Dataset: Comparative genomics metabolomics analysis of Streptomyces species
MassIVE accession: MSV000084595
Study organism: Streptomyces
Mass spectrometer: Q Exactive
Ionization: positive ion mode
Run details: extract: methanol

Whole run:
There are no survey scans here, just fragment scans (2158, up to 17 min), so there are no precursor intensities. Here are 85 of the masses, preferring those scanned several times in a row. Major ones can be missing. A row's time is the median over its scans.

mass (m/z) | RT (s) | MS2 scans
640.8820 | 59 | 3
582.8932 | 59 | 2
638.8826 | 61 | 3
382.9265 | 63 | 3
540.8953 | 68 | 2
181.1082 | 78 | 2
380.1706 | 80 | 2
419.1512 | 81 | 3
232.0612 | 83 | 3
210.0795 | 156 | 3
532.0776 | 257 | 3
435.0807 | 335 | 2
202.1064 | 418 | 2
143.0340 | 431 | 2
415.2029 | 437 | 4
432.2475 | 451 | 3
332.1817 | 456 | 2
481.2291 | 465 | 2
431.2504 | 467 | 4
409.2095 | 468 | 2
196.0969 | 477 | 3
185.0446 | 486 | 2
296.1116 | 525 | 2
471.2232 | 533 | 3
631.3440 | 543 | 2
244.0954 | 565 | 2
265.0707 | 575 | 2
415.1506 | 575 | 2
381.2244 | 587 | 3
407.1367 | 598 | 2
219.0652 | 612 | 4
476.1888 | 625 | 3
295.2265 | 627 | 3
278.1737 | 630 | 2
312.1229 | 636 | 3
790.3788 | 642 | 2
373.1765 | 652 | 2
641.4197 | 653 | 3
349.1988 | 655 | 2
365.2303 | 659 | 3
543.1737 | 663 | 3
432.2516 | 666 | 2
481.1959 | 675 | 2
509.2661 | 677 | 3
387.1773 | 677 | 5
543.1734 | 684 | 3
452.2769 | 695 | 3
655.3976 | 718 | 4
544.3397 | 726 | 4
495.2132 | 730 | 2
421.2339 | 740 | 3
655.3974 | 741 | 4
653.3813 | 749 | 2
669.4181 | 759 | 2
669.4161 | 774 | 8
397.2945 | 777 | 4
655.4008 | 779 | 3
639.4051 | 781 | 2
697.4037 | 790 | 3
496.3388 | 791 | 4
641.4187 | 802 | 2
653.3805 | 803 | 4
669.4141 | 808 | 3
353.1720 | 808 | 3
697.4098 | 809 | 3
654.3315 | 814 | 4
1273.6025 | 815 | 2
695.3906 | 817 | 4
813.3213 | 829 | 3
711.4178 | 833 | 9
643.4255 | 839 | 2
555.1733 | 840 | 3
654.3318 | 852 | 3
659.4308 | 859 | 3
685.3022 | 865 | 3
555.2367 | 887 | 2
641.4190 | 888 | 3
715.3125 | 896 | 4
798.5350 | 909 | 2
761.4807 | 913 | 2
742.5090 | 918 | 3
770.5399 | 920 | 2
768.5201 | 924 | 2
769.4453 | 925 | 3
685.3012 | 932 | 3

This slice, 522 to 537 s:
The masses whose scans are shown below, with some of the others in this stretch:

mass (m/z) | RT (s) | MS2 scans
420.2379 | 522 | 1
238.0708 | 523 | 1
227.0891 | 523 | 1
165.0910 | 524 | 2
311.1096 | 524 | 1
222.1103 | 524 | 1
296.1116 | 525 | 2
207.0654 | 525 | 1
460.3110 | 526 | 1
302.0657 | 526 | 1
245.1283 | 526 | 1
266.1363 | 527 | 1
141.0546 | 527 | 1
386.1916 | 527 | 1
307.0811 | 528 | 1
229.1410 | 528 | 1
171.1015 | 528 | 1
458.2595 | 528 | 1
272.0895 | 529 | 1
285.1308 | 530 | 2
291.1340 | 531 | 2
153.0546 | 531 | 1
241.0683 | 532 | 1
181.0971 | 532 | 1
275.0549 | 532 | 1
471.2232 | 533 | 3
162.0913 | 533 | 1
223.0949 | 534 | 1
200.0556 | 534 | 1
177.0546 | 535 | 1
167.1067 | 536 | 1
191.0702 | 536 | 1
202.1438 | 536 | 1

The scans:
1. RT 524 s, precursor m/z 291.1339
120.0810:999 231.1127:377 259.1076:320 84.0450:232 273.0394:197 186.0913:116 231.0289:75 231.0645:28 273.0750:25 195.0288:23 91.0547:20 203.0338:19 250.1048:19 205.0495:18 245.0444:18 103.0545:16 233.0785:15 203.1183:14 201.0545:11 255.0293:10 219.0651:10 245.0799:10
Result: Tentatively COC(=O)CCC1NC(=O)C(Cc2ccccc2)NC1=O or a related isomer (C15H18N2O4, [M+H]+). Estimated probability 0.66. Class: Carboxylic acids and derivatives.
Assigned peaks: 84.0450 C4H6NO+ | 120.0810 C8H10N+ | 186.0913 C12H12NO+ | 231.1127 C13H15N2O2+ loss of C2H4O2 | 259.1076 C14H15N2O3+ loss of CH4O

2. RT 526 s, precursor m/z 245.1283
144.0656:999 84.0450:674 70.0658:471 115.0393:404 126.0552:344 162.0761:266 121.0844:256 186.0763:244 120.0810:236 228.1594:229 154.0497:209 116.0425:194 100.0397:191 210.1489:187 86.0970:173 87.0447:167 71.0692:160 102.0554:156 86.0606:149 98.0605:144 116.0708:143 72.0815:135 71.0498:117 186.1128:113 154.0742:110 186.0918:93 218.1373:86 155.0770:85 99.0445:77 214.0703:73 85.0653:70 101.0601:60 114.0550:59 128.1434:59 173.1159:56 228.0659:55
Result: Ion formula probably C14H17N2O2+. Much of the strong signal is not assigned to this ion.

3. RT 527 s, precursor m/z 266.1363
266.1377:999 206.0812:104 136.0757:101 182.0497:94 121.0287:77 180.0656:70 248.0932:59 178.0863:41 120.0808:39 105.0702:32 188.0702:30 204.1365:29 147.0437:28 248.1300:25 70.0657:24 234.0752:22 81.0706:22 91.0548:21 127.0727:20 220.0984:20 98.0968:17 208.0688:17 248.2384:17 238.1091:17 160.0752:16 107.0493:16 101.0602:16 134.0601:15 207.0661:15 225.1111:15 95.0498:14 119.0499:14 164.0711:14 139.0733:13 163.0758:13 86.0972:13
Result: Ion formula probably C12H21NNaO4+. A better scan would help confirm this. Estimated probability 0.78.
Assigned peaks: 70.0657 C4H8N+ | 81.0706 C6H9+ | 86.0972 C5H12N+ | 91.0548 C7H7+ | 95.0498 C6H7O+ | 98.0968 C6H12N+ | 101.0602 C5H9O2+ | 105.0702 C8H9+ | 107.0493 C7H7O+ | 119.0499 C8H7O+ | 120.0808 C8H10N+ | 121.0287 C7H5O2+ | 127.0727 C5H12NaO2+ | 134.0601 C8H8NO+ | 136.0757 C8H10NO+ | 139.0733 C6H12NaO2+ | 147.0437 C9H7O2+ | 160.0752 C10H10NO+ | 163.0758 C10H11O2+ | 164.0711 C9H10NO2+ | 178.0863 C10H12NO2+ | 204.1365 C11H19NNaO+ loss of CH2O3 | 225.1111 C10H18NaO4+ loss of C2H3N | 266.1377 precursor

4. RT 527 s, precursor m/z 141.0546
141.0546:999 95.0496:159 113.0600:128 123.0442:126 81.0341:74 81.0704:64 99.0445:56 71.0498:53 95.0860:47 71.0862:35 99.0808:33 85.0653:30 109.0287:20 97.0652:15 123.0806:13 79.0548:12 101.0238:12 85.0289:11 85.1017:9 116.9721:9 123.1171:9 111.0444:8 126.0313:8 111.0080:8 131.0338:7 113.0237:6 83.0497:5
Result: Composition C7H9O3+; not identified further. Estimated probability 1.00.
Assigned peaks: 71.0498 C4H7O+ loss of C3H2O2 | 79.0548 C6H7+ loss of CH2O3 | 81.0341 C5H5O+ loss of C2H4O2 | 85.0289 C4H5O2+ loss of C3H4O | 85.0653 C5H9O+ loss of C2O2 | 95.0496 C6H7O+ loss of CH2O2 | 97.0652 C6H9O+ loss of CO2 | 99.0445 C5H7O2+ loss of C2H2O | 101.0238 C4H5O3+ loss of C3H4 | 109.0287 C6H5O2+ loss of CH4O | 111.0080 C5H3O3+ loss of C2H6 | 111.0444 C6H7O2+ loss of CH2O | 113.0237 C5H5O3+ loss of C2H4 | 113.0600 C6H9O2+ loss of CO | 123.0442 C7H7O2+ loss of H2O | 141.0546 precursor

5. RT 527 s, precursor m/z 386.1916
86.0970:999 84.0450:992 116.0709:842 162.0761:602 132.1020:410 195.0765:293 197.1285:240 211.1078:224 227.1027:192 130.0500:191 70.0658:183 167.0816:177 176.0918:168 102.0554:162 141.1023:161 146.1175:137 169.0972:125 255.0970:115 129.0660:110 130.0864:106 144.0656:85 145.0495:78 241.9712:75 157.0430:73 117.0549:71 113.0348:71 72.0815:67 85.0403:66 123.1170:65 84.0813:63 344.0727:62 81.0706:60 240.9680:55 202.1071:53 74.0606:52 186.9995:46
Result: Ion C17H28N3O7+, likely [M+H]+ of C17H27N3O7; structure open. Estimated probability 0.76.
Assigned peaks: 70.0658 C4H8N+ | 72.0815 C4H10N+ | 74.0606 C3H8NO+ | 81.0706 C6H9+ | 84.0450 C4H6NO+ | 84.0813 C5H10N+ | 85.0403 C3H5N2O+ | 86.0970 C5H12N+ | 102.0554 C4H8NO2+ | 113.0348 C4H5N2O2+ | 116.0709 C5H10NO2+ | 117.0549 C5H9O3+ | 123.1170 C9H15+ | 129.0660 C5H9N2O2+ | 130.0500 C5H8NO3+ | 130.0864 C6H12NO2+ | 132.1020 C6H14NO2+ | 141.1023 C7H13N2O+ | 144.0656 C6H10NO3+ | 145.0495 C6H9O4+ | 146.1175 C7H16NO2+ | 162.0761 C6H12NO4+ | 167.0816 C8H11N2O2+ | 169.0972 C8H13N2O2+ | 176.0918 C7H14NO4+ | 186.9995 C5H3N2O6+ | 195.0765 C9H11N2O3+ | 197.1285 C10H17N2O2+ | 202.1071 C9H16NO4+ | 211.1078 C10H15N2O3+ | 227.1027 C10H15N2O4+

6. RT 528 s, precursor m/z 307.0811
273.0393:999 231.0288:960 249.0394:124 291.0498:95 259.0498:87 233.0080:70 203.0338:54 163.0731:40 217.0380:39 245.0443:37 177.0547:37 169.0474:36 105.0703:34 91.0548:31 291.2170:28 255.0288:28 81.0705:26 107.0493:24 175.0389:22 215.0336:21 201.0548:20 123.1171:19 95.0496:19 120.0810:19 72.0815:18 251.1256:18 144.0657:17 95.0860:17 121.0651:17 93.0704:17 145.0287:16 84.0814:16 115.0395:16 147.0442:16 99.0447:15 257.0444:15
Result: Ion C15H15O7+, likely [M+H]+ of C15H14O7; structure open. Estimated probability 0.84.
Assigned peaks: 203.0338 C11H7O4+ | 231.0288 C12H7O5+ loss of C3H8O2 | 249.0394 C12H9O6+ loss of C3H6O | 273.0393 C14H9O6+ | 291.0498 C14H11O7+ loss of CH4

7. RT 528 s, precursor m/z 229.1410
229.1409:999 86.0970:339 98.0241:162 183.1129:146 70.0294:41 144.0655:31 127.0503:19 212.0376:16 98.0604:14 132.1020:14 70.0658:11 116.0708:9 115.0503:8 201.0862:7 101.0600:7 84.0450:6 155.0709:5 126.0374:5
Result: Fragments with one fitting formula: 86.0970 C5H12N+. Possible markers: 86.0970 (leucine or isoleucine immonium).

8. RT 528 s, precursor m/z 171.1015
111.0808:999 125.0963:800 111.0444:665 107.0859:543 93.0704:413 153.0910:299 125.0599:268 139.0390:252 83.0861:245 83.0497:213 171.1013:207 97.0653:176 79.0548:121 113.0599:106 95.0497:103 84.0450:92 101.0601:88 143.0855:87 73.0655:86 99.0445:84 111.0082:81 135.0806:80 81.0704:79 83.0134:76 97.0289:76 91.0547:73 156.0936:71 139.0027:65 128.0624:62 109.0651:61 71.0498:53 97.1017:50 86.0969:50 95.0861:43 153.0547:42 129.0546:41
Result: Composition C9H15O3+; not identified further. Estimated probability 1.00.
Assigned peaks: 71.0498 C4H7O+ | 73.0655 C4H9O+ loss of C5H6O2 | 79.0548 C6H7+ loss of C3H8O3 | 81.0704 C6H9+ loss of C3H6O3 | 83.0134 C4H3O2+ loss of C5H12O | 83.0497 C5H7O+ loss of C4H8O2 | 83.0861 C6H11+ loss of C3H4O3 | 91.0547 C7H7+ | 93.0704 C7H9+ loss of C2H6O3 | 95.0497 C6H7O+ loss of C3H8O2 | 95.0861 C7H11+ loss of C2H4O3 | 97.0289 C5H5O2+ loss of C4H10O | 97.0653 C6H9O+ loss of C3H6O2 | 97.1017 C7H13+ loss of C2H2O3 | 99.0445 C5H7O2+ loss of C4H8O | 101.0601 C5H9O2+ loss of C4H6O | 107.0859 C8H11+ loss of CH2O2 + H2O | 109.0651 C7H9O+ loss of C2H6O2 | 111.0444 C6H7O2+ loss of C3H8O | 111.0808 C7H11O+ loss of C2H4O2 | 113.0599 C6H9O2+ loss of C3H6O | 125.0599 C7H9O2+ loss of C2H6O | 125.0963 C8H13O+ loss of CH2O2 | 129.0546 C6H9O3+ loss of C3H6 | 135.0806 C9H11O+ loss of 2 H2O | 153.0910 C9H13O2+ loss of H2O | 171.1013 precursor

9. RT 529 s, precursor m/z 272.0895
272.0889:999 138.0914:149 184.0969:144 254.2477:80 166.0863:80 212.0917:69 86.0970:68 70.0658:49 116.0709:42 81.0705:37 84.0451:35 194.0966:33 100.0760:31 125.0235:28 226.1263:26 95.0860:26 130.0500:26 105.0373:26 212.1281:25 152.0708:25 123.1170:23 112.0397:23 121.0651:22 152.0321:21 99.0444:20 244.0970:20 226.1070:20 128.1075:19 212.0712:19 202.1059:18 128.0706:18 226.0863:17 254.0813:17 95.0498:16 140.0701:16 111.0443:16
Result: Fragments with one fitting formula: 152.0708 C8H10NO2+, 138.0914 C8H12NO+, 130.0500 C5H8NO3+, 128.1075 C7H14NO+, 128.0706 C6H10NO2+, 125.0235 C6H5O3+, 121.0651 C8H9O+, 116.0709 C5H10NO2+, 112.0397 C5H6NO2+, 111.0443 C6H7O2+, 100.0760 C5H10NO+, 99.0444 C5H7O2+, 95.0860 C7H11+, 95.0498 C6H7O+, 86.0970 C5H12N+, 84.0451 C4H6NO+, 81.0705 C6H9+. Possible markers: 86.0970 (leucine or isoleucine immonium), 84.0451 (glutamate or glutamine fragment).

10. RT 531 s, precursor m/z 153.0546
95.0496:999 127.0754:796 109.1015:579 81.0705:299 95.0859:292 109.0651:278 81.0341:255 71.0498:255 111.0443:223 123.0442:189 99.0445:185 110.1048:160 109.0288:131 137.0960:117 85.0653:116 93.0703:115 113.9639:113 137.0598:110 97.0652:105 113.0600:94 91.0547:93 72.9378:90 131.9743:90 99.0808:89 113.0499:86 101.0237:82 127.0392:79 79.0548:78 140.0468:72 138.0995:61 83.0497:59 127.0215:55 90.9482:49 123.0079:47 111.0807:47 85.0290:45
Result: Composition C8H9O3+; not identified further. Estimated probability 1.00.
Assigned peaks: 71.0498 C4H7O+ loss of C4H2O2 | 79.0548 C6H7+ loss of C2H2O3 | 81.0341 C5H5O+ loss of C3H4O2 | 81.0705 C6H9+ loss of C2O3 | 83.0497 C5H7O+ loss of C3H2O2 | 85.0290 C4H5O2+ loss of C4H4O | 91.0547 C7H7+ loss of CH2O3 | 95.0496 C6H7O+ loss of C2H2O2 | 97.0652 C6H9O+ loss of C2O2 | 99.0445 C5H7O2+ loss of C3H2O | 101.0237 C4H5O3+ loss of C4H4 | 109.0288 C6H5O2+ loss of C2H4O | 109.0651 C7H9O+ loss of CO2 | 111.0443 C6H7O2+ loss of C2H2O | 123.0442 C7H7O2+ loss of CH2O | 127.0392 C6H7O3+ loss of C2H2

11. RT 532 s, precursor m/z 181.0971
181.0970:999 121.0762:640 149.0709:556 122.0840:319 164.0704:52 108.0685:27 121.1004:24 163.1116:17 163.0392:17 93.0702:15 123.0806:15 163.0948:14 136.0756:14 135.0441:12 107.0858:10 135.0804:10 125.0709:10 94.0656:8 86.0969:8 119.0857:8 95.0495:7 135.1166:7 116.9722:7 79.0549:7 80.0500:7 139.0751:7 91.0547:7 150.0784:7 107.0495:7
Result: Composition C9H13N2O2+; not identified further. Estimated probability 0.99.
Assigned peaks: 121.0762 C7H9N2+ loss of C2H4O2 | 122.0840 C7H10N2+• | 149.0709 C8H9N2O+ loss of CH4O | 164.0704 C9H10NO2+ loss of NH3 | 181.0970 precursor

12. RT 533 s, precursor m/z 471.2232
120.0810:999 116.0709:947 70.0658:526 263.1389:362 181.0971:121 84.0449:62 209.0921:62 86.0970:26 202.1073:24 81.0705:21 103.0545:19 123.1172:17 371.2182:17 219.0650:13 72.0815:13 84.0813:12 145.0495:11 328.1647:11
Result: Ion C24H31N4O6+, likely [M+H]+ of C24H30N4O6; structure open. Estimated probability 0.95. Class: Polypeptides.
Ranked candidates: O=C1CCC(C(=O)N2CCCC2C(=O)NC(Cc2ccccc2)C(=O)N2CCCC2C(=O)O)N1 as [M+H]+ (in silico) (7%) | O=C1CCC(C(=O)N2CCCC2C(=O)N2CCCC2C(=O)NC(Cc2ccccc2)C(=O)O)N1 as [M+H]+ (in silico) (5%) | NC(CCC(=O)O)C(=O)N1CCCC1C(=O)NC(Cc1ccccc1)C(=O)N1CCCC1C(=O)O as [M+H-H2O]+ (in silico) (3%) | other (85%)
Assigned peaks: 70.0658 C4H8N+ | 84.0449 C4H6NO+ | 116.0709 C5H10NO2+ | 120.0810 C8H10N+ | 181.0971 C9H13N2O2+ | 209.0921 C10H13N2O3+ | 263.1389 C14H19N2O3+

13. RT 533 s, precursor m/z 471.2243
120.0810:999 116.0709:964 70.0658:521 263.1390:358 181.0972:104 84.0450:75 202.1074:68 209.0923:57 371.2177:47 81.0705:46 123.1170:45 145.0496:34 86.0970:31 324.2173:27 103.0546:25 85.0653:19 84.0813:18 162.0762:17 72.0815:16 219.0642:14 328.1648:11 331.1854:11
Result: Ion C24H31N4O6+, likely [M+H]+ of C24H30N4O6; structure open. Estimated probability 0.94. Class: Polypeptides.
Ranked candidates: O=C1CCC(C(=O)N2CCCC2C(=O)NC(Cc2ccccc2)C(=O)N2CCCC2C(=O)O)N1 as [M+H]+ (in silico) (7%) | O=C1CCC(C(=O)N2CCCC2C(=O)N2CCCC2C(=O)NC(Cc2ccccc2)C(=O)O)N1 as [M+H]+ (in silico) (5%) | NC(CCC(=O)O)C(=O)N1CCCC1C(=O)NC(Cc1ccccc1)C(=O)N1CCCC1C(=O)O as [M+H-H2O]+ (in silico) (3%) | other (85%)
Assigned peaks: 70.0658 C4H8N+ | 81.0705 C6H9+ | 84.0450 C4H6NO+ | 116.0709 C5H10NO2+ | 120.0810 C8H10N+ | 123.1170 C9H15+ | 181.0972 C9H13N2O2+ | 202.1074 C9H16NO4+ | 209.0923 C10H13N2O3+ | 263.1390 C14H19N2O3+

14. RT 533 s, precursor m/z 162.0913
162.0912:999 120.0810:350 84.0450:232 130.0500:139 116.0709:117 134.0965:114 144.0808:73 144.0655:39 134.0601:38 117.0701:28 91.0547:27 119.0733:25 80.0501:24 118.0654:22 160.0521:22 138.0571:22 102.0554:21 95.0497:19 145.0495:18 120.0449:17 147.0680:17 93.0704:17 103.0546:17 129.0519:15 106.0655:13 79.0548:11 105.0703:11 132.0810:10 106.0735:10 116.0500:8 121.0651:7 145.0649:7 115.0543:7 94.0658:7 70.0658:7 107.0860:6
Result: Composition C10H12NO+; not identified further. Estimated probability 0.99.
Assigned peaks: 80.0501 C5H6N+ loss of C5H6O | 84.0450 C4H6NO+ loss of C6H6 | 91.0547 C7H7+ loss of C3H5NO | 93.0704 C7H9+ loss of C3H3NO | 95.0497 C6H7O+ loss of C4H5N | 103.0546 C8H7+ loss of C2H5NO | 117.0701 C9H9+ loss of CH3NO | 118.0654 C8H8N+ loss of C2H4O | 120.0449 C7H6NO+ loss of C3H6 | 120.0810 C8H10N+ loss of C2H2O | 134.0601 C8H8NO+ loss of C2H4 | 134.0965 C9H12N+ loss of CO | 144.0808 C10H10N+ loss of H2O | 162.0912 precursor

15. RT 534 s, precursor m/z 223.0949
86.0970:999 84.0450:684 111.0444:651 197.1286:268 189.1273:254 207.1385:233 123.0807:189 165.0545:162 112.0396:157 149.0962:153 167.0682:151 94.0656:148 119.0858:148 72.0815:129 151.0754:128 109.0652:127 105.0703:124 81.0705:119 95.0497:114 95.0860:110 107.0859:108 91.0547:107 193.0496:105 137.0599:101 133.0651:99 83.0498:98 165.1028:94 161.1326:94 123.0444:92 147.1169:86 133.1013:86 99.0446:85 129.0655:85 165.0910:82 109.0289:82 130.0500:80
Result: Fragments with one fitting formula: 165.1028 C9H13N2O+, 149.0962 C10H13O+, 147.1169 C11H15+, 133.1013 C10H13+, 123.0807 C8H11O+, 123.0444 C7H7O2+, 119.0858 C9H11+, 111.0444 C6H7O2+, 109.0652 C7H9O+, 107.0859 C8H11+, 99.0446 C5H7O2+, 95.0860 C7H11+, 95.0497 C6H7O+, 94.0656 C6H8N+, 86.0970 C5H12N+, 84.0450 C4H6NO+, 83.0498 C5H7O+, 81.0705 C6H9+. Possible markers: 86.0970 (leucine or isoleucine immonium), 84.0450 (glutamate or glutamine fragment).

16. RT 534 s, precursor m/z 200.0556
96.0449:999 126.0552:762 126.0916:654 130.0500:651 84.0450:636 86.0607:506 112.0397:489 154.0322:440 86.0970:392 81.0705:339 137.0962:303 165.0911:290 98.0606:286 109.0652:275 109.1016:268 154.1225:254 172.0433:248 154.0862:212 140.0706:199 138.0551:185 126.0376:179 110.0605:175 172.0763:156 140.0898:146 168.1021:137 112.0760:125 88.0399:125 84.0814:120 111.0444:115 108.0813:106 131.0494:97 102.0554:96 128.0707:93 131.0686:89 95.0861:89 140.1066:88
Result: Tentatively Clavulanic acid, O=C(O)C1C(=CCO)OC2CC(=O)N21 (C8H9NO5, [M+H]+). Estimated probability 0.58. Class: Carboxylic acids and derivatives.
Ranked candidates for C8H9NO5 [M+H]+: Clavulanic acid, O=C(O)C1C(=CCO)OC2CC(=O)N21 (58%) | COC=C1OC2CC(=O)N2C1C(=O)O (4%) | other (38%)
Assigned peaks: 81.0705 C6H9+ | 84.0450 C4H6NO+ | 84.0814 C5H10N+ | 86.0607 C4H8NO+ | 88.0399 C3H6NO2+ | 96.0449 C5H6NO+ | 98.0606 C5H8NO+ | 102.0554 C4H8NO2+ loss of C4H2O3 | 109.0652 C7H9O+ loss of CHNO4 | 110.0605 C6H8NO+ loss of C2H2O4 | 111.0444 C6H7O2+ loss of C2H3NO3 | 112.0397 C5H6NO2+ loss of C3H4O3 | 112.0760 C6H10NO+ loss of C2O4 | 126.0552 C6H8NO2+ loss of C2H2O3 | 128.0707 C6H10NO2+ loss of C2O3 | 130.0500 C5H8NO3+ loss of C3H2O2 | 138.0551 C7H8NO2+ loss of CH2O3

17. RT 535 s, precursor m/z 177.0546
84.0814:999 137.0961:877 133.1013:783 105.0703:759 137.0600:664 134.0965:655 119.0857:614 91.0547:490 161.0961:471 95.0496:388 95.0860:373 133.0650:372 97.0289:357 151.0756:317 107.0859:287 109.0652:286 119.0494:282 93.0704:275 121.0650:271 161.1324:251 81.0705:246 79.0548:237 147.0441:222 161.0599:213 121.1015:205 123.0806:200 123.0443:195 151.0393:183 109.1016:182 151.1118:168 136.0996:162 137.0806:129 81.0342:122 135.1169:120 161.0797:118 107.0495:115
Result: Precursor loses CH2O to 147.0441, CO2 to 133.0650, C3H2O3 to 91.0547. Fragments with one fitting formula: 123.0443 C7H7O2+, 121.0650 C8H9O+, 107.0495 C7H7O+, 105.0703 C8H9+, 97.0289 C5H5O2+, 95.0496 C6H7O+, 93.0704 C7H9+, 91.0547 C7H7+, 81.0705 C6H9+, 81.0342 C5H5O+, 79.0548 C6H7+. Possible markers: 91.0547 (benzyl or tropylium).

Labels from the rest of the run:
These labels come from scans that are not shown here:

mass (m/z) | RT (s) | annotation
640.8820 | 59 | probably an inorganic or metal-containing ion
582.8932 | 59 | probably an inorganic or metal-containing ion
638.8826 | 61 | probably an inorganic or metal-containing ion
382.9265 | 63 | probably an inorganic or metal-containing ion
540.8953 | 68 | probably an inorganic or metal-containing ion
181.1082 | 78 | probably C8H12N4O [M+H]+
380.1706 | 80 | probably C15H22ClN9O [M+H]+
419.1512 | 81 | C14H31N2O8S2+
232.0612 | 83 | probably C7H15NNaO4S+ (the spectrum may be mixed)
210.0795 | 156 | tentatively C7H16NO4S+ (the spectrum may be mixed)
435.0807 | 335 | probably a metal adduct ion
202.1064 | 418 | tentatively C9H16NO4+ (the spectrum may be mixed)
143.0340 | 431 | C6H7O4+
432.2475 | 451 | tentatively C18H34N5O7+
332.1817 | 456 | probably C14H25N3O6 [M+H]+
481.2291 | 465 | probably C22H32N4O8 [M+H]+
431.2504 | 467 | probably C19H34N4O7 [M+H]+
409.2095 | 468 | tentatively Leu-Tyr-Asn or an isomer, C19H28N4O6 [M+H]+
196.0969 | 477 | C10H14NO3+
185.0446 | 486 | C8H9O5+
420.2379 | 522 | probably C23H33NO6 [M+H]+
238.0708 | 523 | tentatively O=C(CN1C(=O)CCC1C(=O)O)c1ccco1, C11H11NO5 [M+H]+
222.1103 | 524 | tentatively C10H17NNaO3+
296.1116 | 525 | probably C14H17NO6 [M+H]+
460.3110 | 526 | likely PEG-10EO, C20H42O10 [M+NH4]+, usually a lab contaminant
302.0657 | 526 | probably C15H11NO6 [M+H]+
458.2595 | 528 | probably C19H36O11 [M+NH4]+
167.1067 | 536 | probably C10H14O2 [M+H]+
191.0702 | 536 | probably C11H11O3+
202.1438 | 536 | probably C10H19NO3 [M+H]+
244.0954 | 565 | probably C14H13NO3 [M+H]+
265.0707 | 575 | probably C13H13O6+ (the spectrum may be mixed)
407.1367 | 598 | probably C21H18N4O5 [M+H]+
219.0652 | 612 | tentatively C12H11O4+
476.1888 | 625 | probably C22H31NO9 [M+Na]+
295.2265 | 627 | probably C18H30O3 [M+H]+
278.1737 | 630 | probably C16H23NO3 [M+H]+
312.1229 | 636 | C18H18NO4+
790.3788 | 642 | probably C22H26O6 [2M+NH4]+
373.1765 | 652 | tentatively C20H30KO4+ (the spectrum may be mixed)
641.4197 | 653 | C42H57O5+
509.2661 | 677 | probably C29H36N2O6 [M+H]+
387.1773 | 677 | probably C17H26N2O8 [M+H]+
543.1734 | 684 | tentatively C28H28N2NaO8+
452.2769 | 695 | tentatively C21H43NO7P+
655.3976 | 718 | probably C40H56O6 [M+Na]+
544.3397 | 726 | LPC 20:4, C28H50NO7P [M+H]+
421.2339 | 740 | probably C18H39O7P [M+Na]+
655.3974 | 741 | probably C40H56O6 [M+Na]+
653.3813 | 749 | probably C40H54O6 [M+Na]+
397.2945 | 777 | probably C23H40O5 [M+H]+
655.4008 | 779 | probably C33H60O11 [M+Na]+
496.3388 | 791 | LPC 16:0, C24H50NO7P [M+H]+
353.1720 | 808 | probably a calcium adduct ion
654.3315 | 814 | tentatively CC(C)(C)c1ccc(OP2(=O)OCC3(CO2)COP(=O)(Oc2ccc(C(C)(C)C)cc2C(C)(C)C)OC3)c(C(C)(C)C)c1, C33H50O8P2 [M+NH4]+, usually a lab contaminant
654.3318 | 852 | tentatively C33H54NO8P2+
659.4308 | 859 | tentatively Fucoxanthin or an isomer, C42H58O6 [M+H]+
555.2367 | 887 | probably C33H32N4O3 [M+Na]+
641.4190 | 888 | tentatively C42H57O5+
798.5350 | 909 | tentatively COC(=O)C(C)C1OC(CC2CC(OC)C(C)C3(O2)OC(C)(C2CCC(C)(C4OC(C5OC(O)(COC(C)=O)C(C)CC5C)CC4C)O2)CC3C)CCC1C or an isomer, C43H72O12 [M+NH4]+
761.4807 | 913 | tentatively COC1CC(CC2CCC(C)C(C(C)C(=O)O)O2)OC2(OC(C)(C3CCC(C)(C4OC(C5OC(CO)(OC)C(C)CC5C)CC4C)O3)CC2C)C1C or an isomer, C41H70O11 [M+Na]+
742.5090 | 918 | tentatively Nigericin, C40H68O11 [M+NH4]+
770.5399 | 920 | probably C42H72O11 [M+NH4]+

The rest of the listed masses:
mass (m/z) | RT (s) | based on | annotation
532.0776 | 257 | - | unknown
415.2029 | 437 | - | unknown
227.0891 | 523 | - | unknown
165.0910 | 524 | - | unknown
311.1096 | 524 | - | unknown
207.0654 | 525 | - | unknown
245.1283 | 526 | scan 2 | tentatively C14H17N2O2+ (the spectrum may be mixed)
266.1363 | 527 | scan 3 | tentatively C12H21NNaO4+
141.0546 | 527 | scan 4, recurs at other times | C7H9O3+ (perhaps background, or a peak's tail)
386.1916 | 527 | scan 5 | probably C17H27N3O7 [M+H]+
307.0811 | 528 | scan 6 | probably C15H14O7 [M+H]+
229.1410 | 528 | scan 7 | unknown
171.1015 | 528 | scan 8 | C9H15O3+
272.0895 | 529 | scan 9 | unknown
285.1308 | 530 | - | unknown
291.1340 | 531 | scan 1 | tentatively COC(=O)CCC1NC(=O)C(Cc2ccccc2)NC1=O or an isomer, C15H18N2O4 [M+H]+
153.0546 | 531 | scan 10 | C8H9O3+
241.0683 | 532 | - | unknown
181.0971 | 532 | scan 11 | C9H13N2O2+
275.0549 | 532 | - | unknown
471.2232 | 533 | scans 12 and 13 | probably C24H30N4O6 [M+H]+
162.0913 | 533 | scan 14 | C10H12NO+
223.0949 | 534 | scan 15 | unknown
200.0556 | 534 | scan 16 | tentatively Clavulanic acid, C8H9NO5 [M+H]+
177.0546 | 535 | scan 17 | unknown
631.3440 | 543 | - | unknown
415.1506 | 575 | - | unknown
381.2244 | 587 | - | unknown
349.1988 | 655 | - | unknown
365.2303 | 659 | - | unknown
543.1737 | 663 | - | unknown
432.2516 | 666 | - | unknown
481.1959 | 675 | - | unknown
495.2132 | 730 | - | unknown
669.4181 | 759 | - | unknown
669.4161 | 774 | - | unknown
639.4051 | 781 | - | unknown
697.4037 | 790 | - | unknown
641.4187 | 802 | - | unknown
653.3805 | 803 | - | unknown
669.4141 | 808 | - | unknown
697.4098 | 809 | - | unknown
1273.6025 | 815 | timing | probably [2M+H]+ of the molecule that gives 654.3315 (C33H50O8P2), usually a lab contaminant
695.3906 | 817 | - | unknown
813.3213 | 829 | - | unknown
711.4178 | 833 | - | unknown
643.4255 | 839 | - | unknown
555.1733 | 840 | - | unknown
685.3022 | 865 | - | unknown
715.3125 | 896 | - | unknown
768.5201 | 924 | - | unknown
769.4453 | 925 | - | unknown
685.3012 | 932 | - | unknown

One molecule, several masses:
- At 814 s, 2 masses probably come from one molecule, tentatively CC(C)(C)c1ccc(OP2(=O)OCC3(CO2)COP(=O)(Oc2ccc(C(C)(C)C)cc2C(C)(C)C)OC3)c(C(C)(C)C)c1 (C33H50O8P2), usually a lab contaminant: 654.3315 [M+NH4]+ and 1273.6025 [2M+H]+.